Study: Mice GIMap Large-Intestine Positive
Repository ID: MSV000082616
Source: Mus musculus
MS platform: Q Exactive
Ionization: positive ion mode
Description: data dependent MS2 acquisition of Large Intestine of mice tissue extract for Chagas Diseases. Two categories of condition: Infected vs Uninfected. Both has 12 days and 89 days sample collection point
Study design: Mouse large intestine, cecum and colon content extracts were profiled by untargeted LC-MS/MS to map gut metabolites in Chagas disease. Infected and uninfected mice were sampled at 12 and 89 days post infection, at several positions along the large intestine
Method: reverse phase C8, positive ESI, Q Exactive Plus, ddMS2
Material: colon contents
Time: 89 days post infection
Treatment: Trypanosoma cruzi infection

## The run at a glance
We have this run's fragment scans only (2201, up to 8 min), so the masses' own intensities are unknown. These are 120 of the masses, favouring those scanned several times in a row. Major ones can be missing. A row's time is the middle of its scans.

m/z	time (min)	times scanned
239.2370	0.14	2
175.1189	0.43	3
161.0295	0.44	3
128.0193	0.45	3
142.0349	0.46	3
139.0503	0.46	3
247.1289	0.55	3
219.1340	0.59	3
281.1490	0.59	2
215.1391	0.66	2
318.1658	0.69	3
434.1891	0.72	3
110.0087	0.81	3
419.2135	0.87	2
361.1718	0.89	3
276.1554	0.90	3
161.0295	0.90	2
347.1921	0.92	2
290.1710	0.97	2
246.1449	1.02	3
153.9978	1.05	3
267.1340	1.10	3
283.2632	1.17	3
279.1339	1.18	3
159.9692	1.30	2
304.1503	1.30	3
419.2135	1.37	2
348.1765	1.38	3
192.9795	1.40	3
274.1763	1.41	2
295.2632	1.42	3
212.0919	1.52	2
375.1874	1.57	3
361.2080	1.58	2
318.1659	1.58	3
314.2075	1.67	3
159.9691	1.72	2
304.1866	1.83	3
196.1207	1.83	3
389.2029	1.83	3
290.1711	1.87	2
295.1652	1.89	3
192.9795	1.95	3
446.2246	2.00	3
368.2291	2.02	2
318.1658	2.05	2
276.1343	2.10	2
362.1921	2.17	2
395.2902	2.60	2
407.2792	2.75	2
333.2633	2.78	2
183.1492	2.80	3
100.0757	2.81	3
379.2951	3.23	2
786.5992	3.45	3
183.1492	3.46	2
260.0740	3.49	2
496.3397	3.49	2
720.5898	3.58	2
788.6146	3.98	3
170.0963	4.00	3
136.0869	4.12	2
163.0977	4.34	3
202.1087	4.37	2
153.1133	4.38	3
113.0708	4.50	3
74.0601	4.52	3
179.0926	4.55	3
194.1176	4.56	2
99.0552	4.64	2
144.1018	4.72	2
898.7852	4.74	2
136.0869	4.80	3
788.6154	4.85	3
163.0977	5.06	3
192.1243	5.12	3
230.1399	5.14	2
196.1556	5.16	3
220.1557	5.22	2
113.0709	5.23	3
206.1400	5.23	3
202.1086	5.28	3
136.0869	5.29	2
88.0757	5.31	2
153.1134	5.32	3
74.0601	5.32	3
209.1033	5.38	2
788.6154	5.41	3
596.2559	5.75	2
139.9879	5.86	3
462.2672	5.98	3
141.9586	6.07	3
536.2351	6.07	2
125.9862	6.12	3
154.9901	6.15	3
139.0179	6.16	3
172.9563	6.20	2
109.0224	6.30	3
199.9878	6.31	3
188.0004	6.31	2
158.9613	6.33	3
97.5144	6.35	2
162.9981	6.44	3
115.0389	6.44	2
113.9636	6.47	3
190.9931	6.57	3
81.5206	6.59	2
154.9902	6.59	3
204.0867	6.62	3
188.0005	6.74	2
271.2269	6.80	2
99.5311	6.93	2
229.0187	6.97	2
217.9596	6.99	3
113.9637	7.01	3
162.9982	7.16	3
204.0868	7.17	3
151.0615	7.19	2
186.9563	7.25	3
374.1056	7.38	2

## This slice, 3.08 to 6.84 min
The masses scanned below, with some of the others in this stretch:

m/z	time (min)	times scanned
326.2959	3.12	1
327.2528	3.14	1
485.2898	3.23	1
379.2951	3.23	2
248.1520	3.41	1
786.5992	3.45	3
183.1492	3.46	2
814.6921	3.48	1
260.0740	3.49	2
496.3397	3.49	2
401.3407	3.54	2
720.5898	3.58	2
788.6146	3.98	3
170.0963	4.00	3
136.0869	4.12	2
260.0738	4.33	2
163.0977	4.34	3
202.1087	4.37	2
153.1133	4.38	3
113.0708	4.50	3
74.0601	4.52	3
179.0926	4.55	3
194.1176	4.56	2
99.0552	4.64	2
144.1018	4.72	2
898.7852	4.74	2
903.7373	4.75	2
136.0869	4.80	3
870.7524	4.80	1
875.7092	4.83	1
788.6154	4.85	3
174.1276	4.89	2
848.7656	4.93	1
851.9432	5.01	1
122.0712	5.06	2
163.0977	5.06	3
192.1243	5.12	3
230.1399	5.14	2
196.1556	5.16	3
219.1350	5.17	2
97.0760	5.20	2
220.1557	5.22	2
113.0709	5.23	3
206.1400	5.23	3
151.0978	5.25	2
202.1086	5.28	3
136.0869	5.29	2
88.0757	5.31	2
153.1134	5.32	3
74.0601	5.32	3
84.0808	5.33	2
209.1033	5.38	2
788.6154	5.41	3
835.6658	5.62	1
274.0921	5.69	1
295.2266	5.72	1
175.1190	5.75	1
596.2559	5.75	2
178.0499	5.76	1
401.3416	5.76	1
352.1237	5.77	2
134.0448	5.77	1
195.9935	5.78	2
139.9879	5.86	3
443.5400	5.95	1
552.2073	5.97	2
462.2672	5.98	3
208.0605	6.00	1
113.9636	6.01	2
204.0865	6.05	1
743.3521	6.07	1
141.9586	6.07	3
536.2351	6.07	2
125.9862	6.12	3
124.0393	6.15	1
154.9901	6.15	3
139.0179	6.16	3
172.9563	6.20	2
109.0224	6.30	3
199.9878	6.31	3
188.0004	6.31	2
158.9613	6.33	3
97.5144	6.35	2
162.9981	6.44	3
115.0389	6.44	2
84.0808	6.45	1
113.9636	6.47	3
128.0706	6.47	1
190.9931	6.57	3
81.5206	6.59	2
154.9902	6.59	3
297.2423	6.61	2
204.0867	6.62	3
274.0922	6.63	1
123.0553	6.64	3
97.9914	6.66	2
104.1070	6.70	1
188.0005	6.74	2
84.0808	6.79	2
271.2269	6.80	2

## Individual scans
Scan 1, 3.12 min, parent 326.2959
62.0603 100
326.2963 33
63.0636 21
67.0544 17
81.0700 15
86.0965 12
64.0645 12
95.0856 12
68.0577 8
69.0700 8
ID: Small ions: 95.0856 C7H11+, 86.0965 C5H12N+, 81.0700 C6H9+, 69.0700 C5H9+, 67.0544 C5H7+, 62.0603 C2H8NO+. No formula scored well. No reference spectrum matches.

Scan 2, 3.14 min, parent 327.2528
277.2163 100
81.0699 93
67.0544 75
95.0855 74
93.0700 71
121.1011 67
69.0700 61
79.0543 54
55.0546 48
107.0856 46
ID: Small ions: 121.1011 C9H13+, 107.0856 C8H11+, 95.0855 C7H11+, 93.0700 C7H9+, 81.0699 C6H9+, 79.0543 C6H7+, 69.0700 C5H9+, 67.0544 C5H7+, 55.0546 C4H7+. No formula scored well. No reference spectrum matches.

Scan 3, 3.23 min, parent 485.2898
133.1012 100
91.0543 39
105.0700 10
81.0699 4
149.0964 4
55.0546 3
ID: Ion formula C29H41O6+; adduct and structure open. (p = 0.95). Class: Benzene and substituted derivatives.
Peak formulas, by exact mass:
- 81.0699 = C6H9+
- 91.0543 = C7H7+
- 105.0700 = C8H9+
- 133.1012 = C10H13+

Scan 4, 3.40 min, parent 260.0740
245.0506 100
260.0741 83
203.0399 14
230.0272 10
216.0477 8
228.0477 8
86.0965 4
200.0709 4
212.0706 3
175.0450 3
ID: Likely formula C14H13NO2S ([M+H]+, ion C14H14NO2S+). (p = 0.85).
Peak formulas, by exact mass:
- 203.0399 = C11H9NOS+•
- 216.0477 = C12H10NOS+ loss of C2H4O
- 228.0477 = C13H10NOS+ loss of CH4O
- 230.0272 = C12H8NO2S+ loss of C2H6
- 245.0506 = C13H11NO2S+•
- 260.0741 = C14H14NO2S+ (precursor)

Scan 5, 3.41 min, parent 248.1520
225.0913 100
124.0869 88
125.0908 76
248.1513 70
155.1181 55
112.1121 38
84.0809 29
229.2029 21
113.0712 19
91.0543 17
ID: Small ions: 155.1181 C8H15N2O+, 124.0869 C6H10N3+, 113.0712 C5H9N2O+, 112.1121 C7H14N+, 84.0809 C5H10N+. Commonly read as 84.0809 (lysine or pipecolate immonium), though other structures fit. No formula scored well. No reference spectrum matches.

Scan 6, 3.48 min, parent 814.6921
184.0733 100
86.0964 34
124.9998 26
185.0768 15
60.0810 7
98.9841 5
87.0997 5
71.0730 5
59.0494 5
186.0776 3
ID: Small ions: 86.0964 C5H12N+, 60.0810 C3H10N+. No formula scored well. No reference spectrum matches.

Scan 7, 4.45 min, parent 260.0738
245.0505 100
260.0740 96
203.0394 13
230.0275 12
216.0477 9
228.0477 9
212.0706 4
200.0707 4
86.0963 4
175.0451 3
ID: Likely formula C14H13NO2S ([M+H]+, ion C14H14NO2S+). (p = 0.85).
Peak formulas, by exact mass:
- 203.0394 = C11H9NOS+•
- 212.0706 = C13H10NO2+ loss of CH4S
- 216.0477 = C12H10NOS+ loss of C2H4O
- 228.0477 = C13H10NOS+ loss of CH4O
- 230.0275 = C12H8NO2S+ loss of C2H6
- 245.0505 = C13H11NO2S+•
- 260.0740 = C14H14NO2S+ (precursor)

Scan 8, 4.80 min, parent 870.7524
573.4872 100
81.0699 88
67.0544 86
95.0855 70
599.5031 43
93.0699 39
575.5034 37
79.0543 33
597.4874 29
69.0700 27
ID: Level 3: TG 52:5 | C55H96O6 | [M+NH4]+.
Peak formulas, by exact mass:
- 67.0544 = C5H7+
- 69.0700 = C5H9+
- 79.0543 = C6H7+
- 81.0699 = C6H9+
- 93.0699 = C7H9+
- 95.0855 = C7H11+
- 573.4872 = C37H65O4+
- 575.5034 = C37H67O4+
- 597.4874 = C39H65O4+
- 599.5031 = C39H67O4+

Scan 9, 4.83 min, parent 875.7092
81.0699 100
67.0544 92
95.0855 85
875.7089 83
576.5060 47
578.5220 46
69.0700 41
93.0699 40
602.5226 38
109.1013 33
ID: Comes out with scan 8, and together they fit one molecule, C55H96O6, as [M+NH4]+ there and [M+Na]+ here. So this ion is probably C55H96NaO6+.
Peak formulas, by exact mass:
- 67.0544 = C5H7+
- 69.0700 = C5H9+
- 81.0699 = C6H9+
- 93.0699 = C7H9+
- 95.0855 = C7H11+
- 109.1013 = C8H13+
- 875.7089 = C55H96NaO6+ (precursor)

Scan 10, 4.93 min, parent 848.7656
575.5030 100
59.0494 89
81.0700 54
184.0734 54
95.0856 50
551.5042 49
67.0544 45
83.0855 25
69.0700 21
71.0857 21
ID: Small ions: 95.0856 C7H11+, 83.0855 C6H11+, 81.0700 C6H9+, 71.0857 C5H11+, 69.0700 C5H9+, 67.0544 C5H7+, 59.0494 C3H7O+. No formula scored well. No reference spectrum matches.

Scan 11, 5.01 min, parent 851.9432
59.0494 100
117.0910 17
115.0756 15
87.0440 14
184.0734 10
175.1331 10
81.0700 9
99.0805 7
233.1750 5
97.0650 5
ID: Small ions: 117.0910 C6H13O2+, 115.0756 C6H11O2+, 99.0805 C6H11O+, 87.0440 C4H7O2+, 81.0700 C6H9+, 59.0494 C3H7O+. No formula scored well. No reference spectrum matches.

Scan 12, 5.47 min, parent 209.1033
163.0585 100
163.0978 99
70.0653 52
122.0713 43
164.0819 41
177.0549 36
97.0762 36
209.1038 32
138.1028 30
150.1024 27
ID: Ion formula C9H13N4O2+; adduct and structure open. (p = 0.99).
Ranked candidates for C9H14N4O3 [M+H-H2O]+:
- 22% Carnosine, NCCC(=O)NC(Cc1cnc[nH]1)C(=O)O
- 78% something else
Peak formulas, by exact mass:
- 70.0653 = C4H8N+
- 97.0762 = C5H9N2+
- 122.0713 = C6H8N3+ loss of C3H5NO2
- 138.1028 = C7H12N3+ loss of C2HNO2
- 150.1024 = C8H12N3+ loss of CHNO2
- 163.0978 = C8H11N4+ loss of CH2O2
- 164.0819 = C8H10N3O+ loss of CH3NO
- 209.1038 = C9H13N4O2+ (precursor)

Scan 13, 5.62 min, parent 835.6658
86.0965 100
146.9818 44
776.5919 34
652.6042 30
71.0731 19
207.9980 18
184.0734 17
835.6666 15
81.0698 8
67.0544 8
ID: Likely formula C47H93N2O6P ([M+Na]+, ion C47H93N2NaO6P+). (p = 0.90). Class: Sphingolipids.
Peak formulas, by exact mass:
- 67.0544 = C5H7+
- 81.0698 = C6H9+
- 86.0965 = C5H12N+
- 146.9818 = C2H5NaO4P+
- 207.9980 = C3H8NNaO6P+
- 652.6042 = C44H78NO2+
- 776.5919 = C44H84NNaO6P+ loss of C3H9N
- 835.6666 = C47H93N2NaO6P+ (precursor)

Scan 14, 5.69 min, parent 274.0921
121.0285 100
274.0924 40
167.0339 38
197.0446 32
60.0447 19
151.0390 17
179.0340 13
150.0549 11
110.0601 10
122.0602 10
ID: Ion formula C11H16NO7+; adduct and structure open. (p = 1.00). Class: Organooxygen compounds.
Peak formulas, by exact mass:
- 60.0447 = C2H6NO+
- 110.0601 = C6H8NO+
- 121.0285 = C7H5O2+
- 122.0602 = C7H8NO+
- 150.0549 = C8H8NO2+
- 151.0390 = C8H7O3+
- 167.0339 = C8H7O4+
- 179.0340 = C9H7O4+
- 197.0446 = C9H9O5+ loss of C2H7NO2
- 274.0924 = C11H16NO7+ (precursor)

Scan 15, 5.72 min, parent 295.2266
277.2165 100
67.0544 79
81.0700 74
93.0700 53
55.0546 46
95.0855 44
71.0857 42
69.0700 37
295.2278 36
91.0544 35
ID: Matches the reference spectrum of FA 18:3;O: C18H30O3, ion [M+H]+. Class: fatty acid.
Peak formulas, by exact mass:
- 55.0546 = C4H7+
- 67.0544 = C5H7+
- 69.0700 = C5H9+
- 71.0857 = C5H11+
- 81.0700 = C6H9+
- 91.0544 = C7H7+
- 93.0700 = C7H9+
- 95.0855 = C7H11+
- 277.2165 = C18H29O2+ loss of H2O
- 295.2278 = C18H31O3+ (precursor)

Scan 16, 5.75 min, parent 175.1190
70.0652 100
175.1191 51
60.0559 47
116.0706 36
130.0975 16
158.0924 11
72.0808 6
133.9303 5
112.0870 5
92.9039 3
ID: [M+H]+, C6H14N4O2, OC(=O)C(N)CCCNC(=N)N, Arginine [level 2]. Class: Organic acids and derivatives / Carboxylic acids and derivatives.
Peak formulas, by exact mass:
- 70.0652 = C4H8N+
- 72.0808 = C4H10N+
- 112.0870 = C5H10N3+ loss of CH5NO2
- 116.0706 = C5H10NO2+ from *CCCC(N)C(=O)O
- 130.0975 = C5H12N3O+ loss of CH3NO
- 158.0924 = C6H12N3O2+ loss of NH3
- 175.1191 = C6H15N4O2+ (precursor)

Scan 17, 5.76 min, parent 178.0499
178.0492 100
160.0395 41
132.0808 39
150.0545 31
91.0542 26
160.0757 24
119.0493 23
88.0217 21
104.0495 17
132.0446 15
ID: Ion formula C9H8NO3+; adduct and structure open. (p = 0.97).
Peak formulas, by exact mass:
- 91.0542 = C7H7+ loss of C2HNO3
- 104.0495 = C7H6N+ loss of C2H2O3
- 119.0493 = C8H7O+ loss of CHNO2
- 132.0446 = C8H6NO+ loss of CH2O2
- 150.0545 = C8H8NO2+ loss of CO
- 160.0395 = C9H6NO2+ loss of H2O
- 178.0492 = C9H8NO3+ (precursor)

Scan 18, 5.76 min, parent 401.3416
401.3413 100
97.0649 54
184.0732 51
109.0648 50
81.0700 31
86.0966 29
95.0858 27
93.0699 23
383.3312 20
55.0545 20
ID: Mass differences fit H2O to 383.3312. Small ions: 109.0648 C7H9O+, 97.0649 C6H9O+, 95.0858 C7H11+, 93.0699 C7H9+, 86.0966 C5H12N+, 81.0700 C6H9+, 55.0545 C4H7+. No formula scored well. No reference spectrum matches.

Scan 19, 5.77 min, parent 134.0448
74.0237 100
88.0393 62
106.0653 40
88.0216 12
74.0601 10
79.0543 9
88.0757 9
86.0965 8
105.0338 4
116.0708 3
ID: [M+H]+ of C4H7NO4; best candidate, uncertain: Aspartic acid, NC(CC(=O)O)C(=O)O. The call may need more than this one scan. (p = 0.68).
Ranked candidates for C4H7NO4 [M+H]+:
- 68% Aspartic acid, NC(CC(=O)O)C(=O)O
- 32% something else
Peak formulas, by exact mass:
- 74.0237 = C2H4NO2+ loss of C2H4O2
- 88.0393 = C3H6NO2+ loss of CH2O2

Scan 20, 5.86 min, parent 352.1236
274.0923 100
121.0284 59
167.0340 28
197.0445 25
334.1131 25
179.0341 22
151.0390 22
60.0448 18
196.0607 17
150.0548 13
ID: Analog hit: Aceneuramic acid | CC(=O)NC(C(O)CC(=O)C(=O)O)C(O)C(O)C(O)CO | [M+H]+ | delta +42.0106 | +C2H2O. That gives C13H21NO10 ([M+H]+). Probably an acetyl group added; the site is not known. The scaffold is a hypothesis.
Peak formulas, by exact mass:
- 60.0448 = C2H6NO+
- 121.0284 = C7H5O2+
- 150.0548 = C8H8NO2+
- 151.0390 = C8H7O3+
- 167.0340 = C8H7O4+
- 179.0341 = C9H7O4+
- 274.0923 = C11H16NO7+ loss of C2H6O3
- 334.1131 = C13H20NO9+ loss of H2O

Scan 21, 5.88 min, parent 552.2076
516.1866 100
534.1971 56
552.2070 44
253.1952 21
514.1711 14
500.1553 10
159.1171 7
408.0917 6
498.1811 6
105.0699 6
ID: Formula only (level 4): ion C26H34NO12+; adduct uncertain.
Peak formulas, by exact mass:
- 105.0699 = C8H9+
- 159.1171 = C12H15+
- 253.1952 = C19H25+
- 408.0917 = C18H18NO10+
- 500.1553 = C25H26NO10+
- 516.1866 = C26H30NO10+ loss of 2 H2O
- 534.1971 = C26H32NO11+ loss of H2O
- 552.2070 = C26H34NO12+ (precursor)

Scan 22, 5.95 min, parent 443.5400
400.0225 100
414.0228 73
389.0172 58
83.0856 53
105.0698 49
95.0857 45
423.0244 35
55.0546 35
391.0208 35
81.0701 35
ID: Small ions: 105.0698 C8H9+, 95.0857 C7H11+, 83.0856 C6H11+, 81.0701 C6H9+, 55.0546 C4H7+. No formula scored well. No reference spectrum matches.

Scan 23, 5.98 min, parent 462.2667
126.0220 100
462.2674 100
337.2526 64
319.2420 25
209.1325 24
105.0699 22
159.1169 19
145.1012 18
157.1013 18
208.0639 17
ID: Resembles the [M+H-2H2O]+ spectrum of Taurocholic acid (CC(CCC(=O)NCCS(=O)(=O)O)C1CCC2C3C(O)CC4CC(O)CCC4(C)C3CC(O)C12C, m/z 480.2778); the precursor differs by -H2O. That gives C26H40NO4S+. The formula is firmer than the structure.
Peak formulas, by exact mass:
- 105.0699 = C8H9+
- 126.0220 = C2H8NO3S+
- 145.1012 = C11H13+
- 157.1013 = C12H13+
- 159.1169 = C12H15+
- 208.0639 = C7H14NO4S+
- 209.1325 = C16H17+
- 319.2420 = C24H31+
- 337.2526 = C24H33O+
- 462.2674 = C26H40NO4S+ (precursor)

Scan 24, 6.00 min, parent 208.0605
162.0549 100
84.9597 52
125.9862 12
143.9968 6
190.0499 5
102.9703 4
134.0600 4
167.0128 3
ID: Likely formula C10H9NO4 ([M+H]+, ion C10H10NO4+). (p = 0.95). Class: Indoles and derivatives.
Ranked candidates for C10H9NO4 [M+H]+:
- 9% 2-(6-hydroxy-2-oxo-1,3-dihydroindol-3-yl)acetic acid, O=C(O)CC1C(=O)Nc2cc(O)ccc21
- 6% 2-(7-hydroxy-2-oxo-1,3-dihydroindol-3-yl)acetic acid, O=C(O)CC1C(=O)Nc2c(O)cccc21
- 4% 2-(5-hydroxy-2-oxo-1,3-dihydroindol-3-yl)acetic acid, O=C(O)CC1C(=O)Nc2ccc(O)cc21 (in silico)
- 3% 2-(5,6-dihydroxy-1H-indol-3-yl)acetic acid, O=C(O)Cc1c[nH]c2cc(O)c(O)cc12
- 78% something else
Peak formulas, by exact mass:
- 162.0549 = C9H8NO2+ loss of CH2O2
- 190.0499 = C10H8NO3+ loss of H2O

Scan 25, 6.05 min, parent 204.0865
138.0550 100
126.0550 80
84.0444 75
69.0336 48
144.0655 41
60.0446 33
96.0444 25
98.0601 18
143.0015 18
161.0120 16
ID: Ion formula C8H14NO5+; adduct and structure open. (p = 1.00).
Peak formulas, by exact mass:
- 60.0446 = C2H6NO+
- 69.0336 = C4H5O+
- 84.0444 = C4H6NO+
- 96.0444 = C5H6NO+
- 98.0601 = C5H8NO+
- 126.0550 = C6H8NO2+ loss of C2H6O3
- 138.0550 = C7H8NO2+
- 144.0655 = C6H10NO3+ loss of C2H4O2

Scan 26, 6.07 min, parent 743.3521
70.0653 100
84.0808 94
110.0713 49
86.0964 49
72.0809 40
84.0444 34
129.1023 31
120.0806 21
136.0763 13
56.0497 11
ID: Small ions: 129.1023 C6H13N2O+, 120.0806 C8H10N+, 110.0713 C5H8N3+, 86.0964 C5H12N+, 84.0808 C5H10N+, 84.0444 C4H6NO+, 72.0809 C4H10N+, 70.0653 C4H8N+, 56.0497 C3H6N+. Commonly read as 120.0806 (phenylalanine immonium), 110.0713 (histidine immonium), 86.0964 (leucine or isoleucine immonium), though other structures fit. Ranked ion formulas (unconfirmed): C36H52N6O9P+, score 0.09. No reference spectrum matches.

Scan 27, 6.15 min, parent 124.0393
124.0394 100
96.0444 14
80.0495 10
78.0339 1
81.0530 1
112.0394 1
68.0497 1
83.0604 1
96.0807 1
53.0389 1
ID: [M+H]+, C6H5NO2, c1cncc(C(=O)O)c1, nicotinic acid [level 2] The spectrum does not separate it from Isonicotinic acid (O=C(O)c1ccncc1). Belongs to Organoheterocyclic compounds > Pyridines and derivatives.
Peak formulas, by exact mass:
- 53.0389 = C4H5+ loss of C2HNO2
- 68.0497 = C4H6N+ loss of C2O2
- 78.0339 = C5H4N+ loss of CH2O2
- 80.0495 = C5H6N+ loss of CO2
- 96.0444 = C5H6NO+ loss of CO
- 124.0394 = C6H6NO2+ (precursor)

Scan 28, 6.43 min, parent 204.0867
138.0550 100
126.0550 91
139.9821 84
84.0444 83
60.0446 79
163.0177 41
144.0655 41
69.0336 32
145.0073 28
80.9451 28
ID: Ion formula C8H14NO5+; adduct and structure open. (p = 1.00). Class: Organooxygen compounds.
Peak formulas, by exact mass:
- 60.0446 = C2H6NO+
- 69.0336 = C4H5O+
- 84.0444 = C4H6NO+
- 126.0550 = C6H8NO2+ loss of C2H6O3
- 138.0550 = C7H8NO2+
- 144.0655 = C6H10NO3+ loss of C2H4O2

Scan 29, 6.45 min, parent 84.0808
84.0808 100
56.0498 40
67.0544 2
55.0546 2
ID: Ion formula C5H10N+; adduct and structure open. (p = 1.00).
Ranked candidates:
- 19% Prolinol, OCC1CCCN1 as [M+H-H2O]+
- 10% piperidin-3-ol, OC1CCCNC1 as [M+H-H2O]+
- 5% Tetrahydropyridine, C1=CNCCC1 as [M+H]+
- 66% something else
Peak formulas, by exact mass:
- 55.0546 = C4H7+ loss of CH3N
- 56.0498 = C3H6N+ loss of C2H4
- 67.0544 = C5H7+ loss of NH3
- 84.0808 = C5H10N+ (precursor)

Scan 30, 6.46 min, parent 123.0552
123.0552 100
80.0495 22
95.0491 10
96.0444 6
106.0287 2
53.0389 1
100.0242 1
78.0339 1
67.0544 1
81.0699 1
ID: Formula C6H6N2O, ion [M+H]+. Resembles Nicotinamide (NC(=O)c1cccnc1) but not peak for peak; possibly an isomer. Belongs to Organoheterocyclic compounds > Pyridines and derivatives.
Peak formulas, by exact mass:
- 53.0389 = C4H5+ loss of C2H2N2O
- 78.0339 = C5H4N+ loss of CH3NO
- 80.0495 = C5H6N+ loss of HNCO
- 96.0444 = C5H6NO+ loss of HCN
- 106.0287 = C6H4NO+ loss of NH3
- 123.0552 = C6H7N2O+ (precursor)

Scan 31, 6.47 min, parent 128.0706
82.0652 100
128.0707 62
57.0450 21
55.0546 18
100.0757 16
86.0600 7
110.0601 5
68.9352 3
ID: Ion formula C6H10NO2+; adduct and structure open. (p = 1.00).
Peak formulas, by exact mass:
- 55.0546 = C4H7+ loss of C2H3NO2
- 82.0652 = C5H8N+ loss of CH2O2
- 86.0600 = C4H8NO+ loss of C2H2O
- 100.0757 = C5H10NO+ loss of CO
- 110.0601 = C6H8NO+ loss of H2O
- 128.0707 = C6H10NO2+ (precursor)

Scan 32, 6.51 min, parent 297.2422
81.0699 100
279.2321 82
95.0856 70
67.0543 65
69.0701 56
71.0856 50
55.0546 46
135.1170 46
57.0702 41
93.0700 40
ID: Ion formula C18H33O3+; adduct and structure open. (p = 1.00).
Peak formulas, by exact mass:
- 55.0546 = C4H7+
- 57.0702 = C4H9+
- 67.0543 = C5H7+
- 69.0701 = C5H9+
- 71.0856 = C5H11+
- 81.0699 = C6H9+
- 93.0700 = C7H9+
- 95.0856 = C7H11+
- 135.1170 = C10H15+
- 279.2321 = C18H31O2+ loss of H2O

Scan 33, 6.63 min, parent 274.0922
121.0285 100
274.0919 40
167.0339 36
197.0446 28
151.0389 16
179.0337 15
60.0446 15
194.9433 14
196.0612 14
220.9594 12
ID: Ion formula C11H16NO7+; adduct and structure open. (p = 1.00). Class: Organooxygen compounds.
Peak formulas, by exact mass:
- 60.0446 = C2H6NO+
- 121.0285 = C7H5O2+
- 151.0389 = C8H7O3+
- 167.0339 = C8H7O4+
- 179.0337 = C9H7O4+
- 196.0612 = C9H10NO4+ loss of C2H6O3
- 197.0446 = C9H9O5+ loss of C2H7NO2
- 274.0919 = C11H16NO7+ (precursor)

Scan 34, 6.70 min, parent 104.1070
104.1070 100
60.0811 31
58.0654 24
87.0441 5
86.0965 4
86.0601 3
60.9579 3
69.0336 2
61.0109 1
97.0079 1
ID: Ion formula C5H14NO+; adduct and structure open. (p = 0.98). Class: Organonitrogen compounds.
Peak formulas, by exact mass:
- 58.0654 = C3H8N+ loss of C2H6O
- 60.0811 = C3H10N+ loss of C2H4O
- 86.0965 = C5H12N+ loss of H2O
- 104.1070 = C5H14NO+ (precursor)

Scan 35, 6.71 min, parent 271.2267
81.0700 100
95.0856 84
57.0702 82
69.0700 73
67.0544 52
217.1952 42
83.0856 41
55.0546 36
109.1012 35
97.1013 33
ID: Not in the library, but it fragments like 8-hydroxy-8-(3-octyloxiran-2-yl)octanoic acid (CCCCCCCCC1OC1C(O)CCCCCCC(=O)O) offset by -44.0262 = -C2H4O. That gives C16H30O3 ([M+H]+). The link is tentative.
Peak formulas, by exact mass:
- 55.0546 = C4H7+
- 57.0702 = C4H9+
- 67.0544 = C5H7+
- 69.0700 = C5H9+
- 81.0700 = C6H9+
- 83.0856 = C6H11+
- 95.0856 = C7H11+
- 97.1013 = C7H13+
- 109.1012 = C8H13+
- 217.1952 = C16H25+ loss of 3 H2O

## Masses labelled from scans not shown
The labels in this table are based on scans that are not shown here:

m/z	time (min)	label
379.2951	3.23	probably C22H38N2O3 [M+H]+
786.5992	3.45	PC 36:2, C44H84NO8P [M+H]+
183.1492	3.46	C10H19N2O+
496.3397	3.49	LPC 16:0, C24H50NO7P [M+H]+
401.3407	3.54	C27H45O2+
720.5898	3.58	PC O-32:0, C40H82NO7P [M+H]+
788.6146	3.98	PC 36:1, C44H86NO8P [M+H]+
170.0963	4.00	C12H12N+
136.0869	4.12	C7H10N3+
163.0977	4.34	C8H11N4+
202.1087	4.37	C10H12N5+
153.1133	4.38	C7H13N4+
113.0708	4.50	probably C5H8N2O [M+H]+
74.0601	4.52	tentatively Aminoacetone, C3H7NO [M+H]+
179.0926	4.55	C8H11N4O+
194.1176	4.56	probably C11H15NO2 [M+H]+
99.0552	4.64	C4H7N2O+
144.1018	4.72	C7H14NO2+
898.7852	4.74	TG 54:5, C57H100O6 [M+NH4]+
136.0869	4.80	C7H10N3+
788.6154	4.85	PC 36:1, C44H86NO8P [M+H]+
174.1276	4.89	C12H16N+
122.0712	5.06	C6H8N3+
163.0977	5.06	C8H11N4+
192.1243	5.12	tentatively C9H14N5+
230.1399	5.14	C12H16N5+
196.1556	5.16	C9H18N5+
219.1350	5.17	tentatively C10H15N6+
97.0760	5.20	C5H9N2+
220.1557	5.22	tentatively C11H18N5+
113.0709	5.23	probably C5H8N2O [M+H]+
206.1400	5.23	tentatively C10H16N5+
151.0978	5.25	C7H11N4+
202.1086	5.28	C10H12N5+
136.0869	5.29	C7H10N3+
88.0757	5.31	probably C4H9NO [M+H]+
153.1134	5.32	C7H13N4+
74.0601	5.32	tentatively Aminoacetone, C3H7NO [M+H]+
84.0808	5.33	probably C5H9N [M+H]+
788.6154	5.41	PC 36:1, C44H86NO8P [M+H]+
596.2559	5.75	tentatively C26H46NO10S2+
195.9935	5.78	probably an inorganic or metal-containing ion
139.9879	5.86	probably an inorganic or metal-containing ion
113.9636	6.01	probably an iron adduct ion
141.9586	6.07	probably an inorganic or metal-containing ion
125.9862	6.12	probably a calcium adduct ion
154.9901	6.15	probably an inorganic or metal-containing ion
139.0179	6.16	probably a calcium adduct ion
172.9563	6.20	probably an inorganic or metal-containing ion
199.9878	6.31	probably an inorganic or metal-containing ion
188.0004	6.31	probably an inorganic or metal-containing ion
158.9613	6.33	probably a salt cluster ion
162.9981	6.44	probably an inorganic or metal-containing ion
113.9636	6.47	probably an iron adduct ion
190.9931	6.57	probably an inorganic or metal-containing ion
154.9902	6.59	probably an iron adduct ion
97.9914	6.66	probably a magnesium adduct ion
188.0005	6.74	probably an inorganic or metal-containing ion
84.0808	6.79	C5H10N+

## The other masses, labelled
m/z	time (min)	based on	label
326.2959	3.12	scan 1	unlabelled
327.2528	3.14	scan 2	unlabelled
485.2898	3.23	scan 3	C29H41O6+
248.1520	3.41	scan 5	unlabelled
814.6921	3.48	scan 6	unlabelled
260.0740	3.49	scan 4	probably C14H13NO2S [M+H]+
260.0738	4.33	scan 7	probably C14H13NO2S [M+H]+
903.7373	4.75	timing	probably [M+Na]+ of the molecule that gives 898.7852 (TG 54:5)
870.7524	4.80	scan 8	TG 52:5, C55H96O6 [M+NH4]+
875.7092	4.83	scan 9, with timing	probably [M+Na]+ of the molecule that gives 870.7524 (TG 52:5)
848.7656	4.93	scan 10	unlabelled
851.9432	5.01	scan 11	unlabelled
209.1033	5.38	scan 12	C9H13N4O2+
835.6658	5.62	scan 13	probably C47H93N2O6P [M+Na]+
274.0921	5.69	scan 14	C11H16NO7+
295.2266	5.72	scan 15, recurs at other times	putatively FA 18:3;O, C18H30O3 [M+H]+ (perhaps background, or a peak's tail)
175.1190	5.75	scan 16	putatively Arginine, C6H14N4O2 [M+H]+
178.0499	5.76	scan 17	C9H8NO3+
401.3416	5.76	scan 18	unlabelled
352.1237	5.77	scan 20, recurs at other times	probably C13H21NO10 [M+H]+ (perhaps background, or a peak's tail)
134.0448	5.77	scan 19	tentatively Aspartic acid, C4H7NO4 [M+H]+
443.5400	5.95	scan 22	unlabelled
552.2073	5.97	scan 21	C26H34NO12+
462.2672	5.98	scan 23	C26H40NO4S+
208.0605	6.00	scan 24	probably C10H9NO4 [M+H]+
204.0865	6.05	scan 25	C8H14NO5+
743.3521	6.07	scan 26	unlabelled
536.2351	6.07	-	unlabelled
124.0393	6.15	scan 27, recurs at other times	putatively nicotinic acid or an isomer, C6H5NO2 [M+H]+ (perhaps background, or a peak's tail)
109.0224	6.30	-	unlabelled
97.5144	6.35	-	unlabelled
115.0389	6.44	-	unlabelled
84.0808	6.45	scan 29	C5H10N+
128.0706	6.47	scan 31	C6H10NO2+
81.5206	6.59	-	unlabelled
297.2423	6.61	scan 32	C18H33O3+
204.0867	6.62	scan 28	C8H14NO5+
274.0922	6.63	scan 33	C11H16NO7+
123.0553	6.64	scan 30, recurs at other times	tentatively Nicotinamide or an isomer, C6H6N2O [M+H]+ (perhaps background, or a peak's tail)
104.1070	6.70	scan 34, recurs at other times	C5H14NO+ (perhaps background, or a peak's tail)
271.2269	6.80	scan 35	probably C16H30O3 [M+H]+

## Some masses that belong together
- At 4.74 min, 2 masses probably come from one molecule, TG 54:5 (C57H100O6): 898.7852 [M+NH4]+ and 903.7373 [M+Na]+.
- At 4.80 min, 2 masses probably come from one molecule, TG 52:5 (C55H96O6): 870.7524 [M+NH4]+ and 875.7092 [M+Na]+.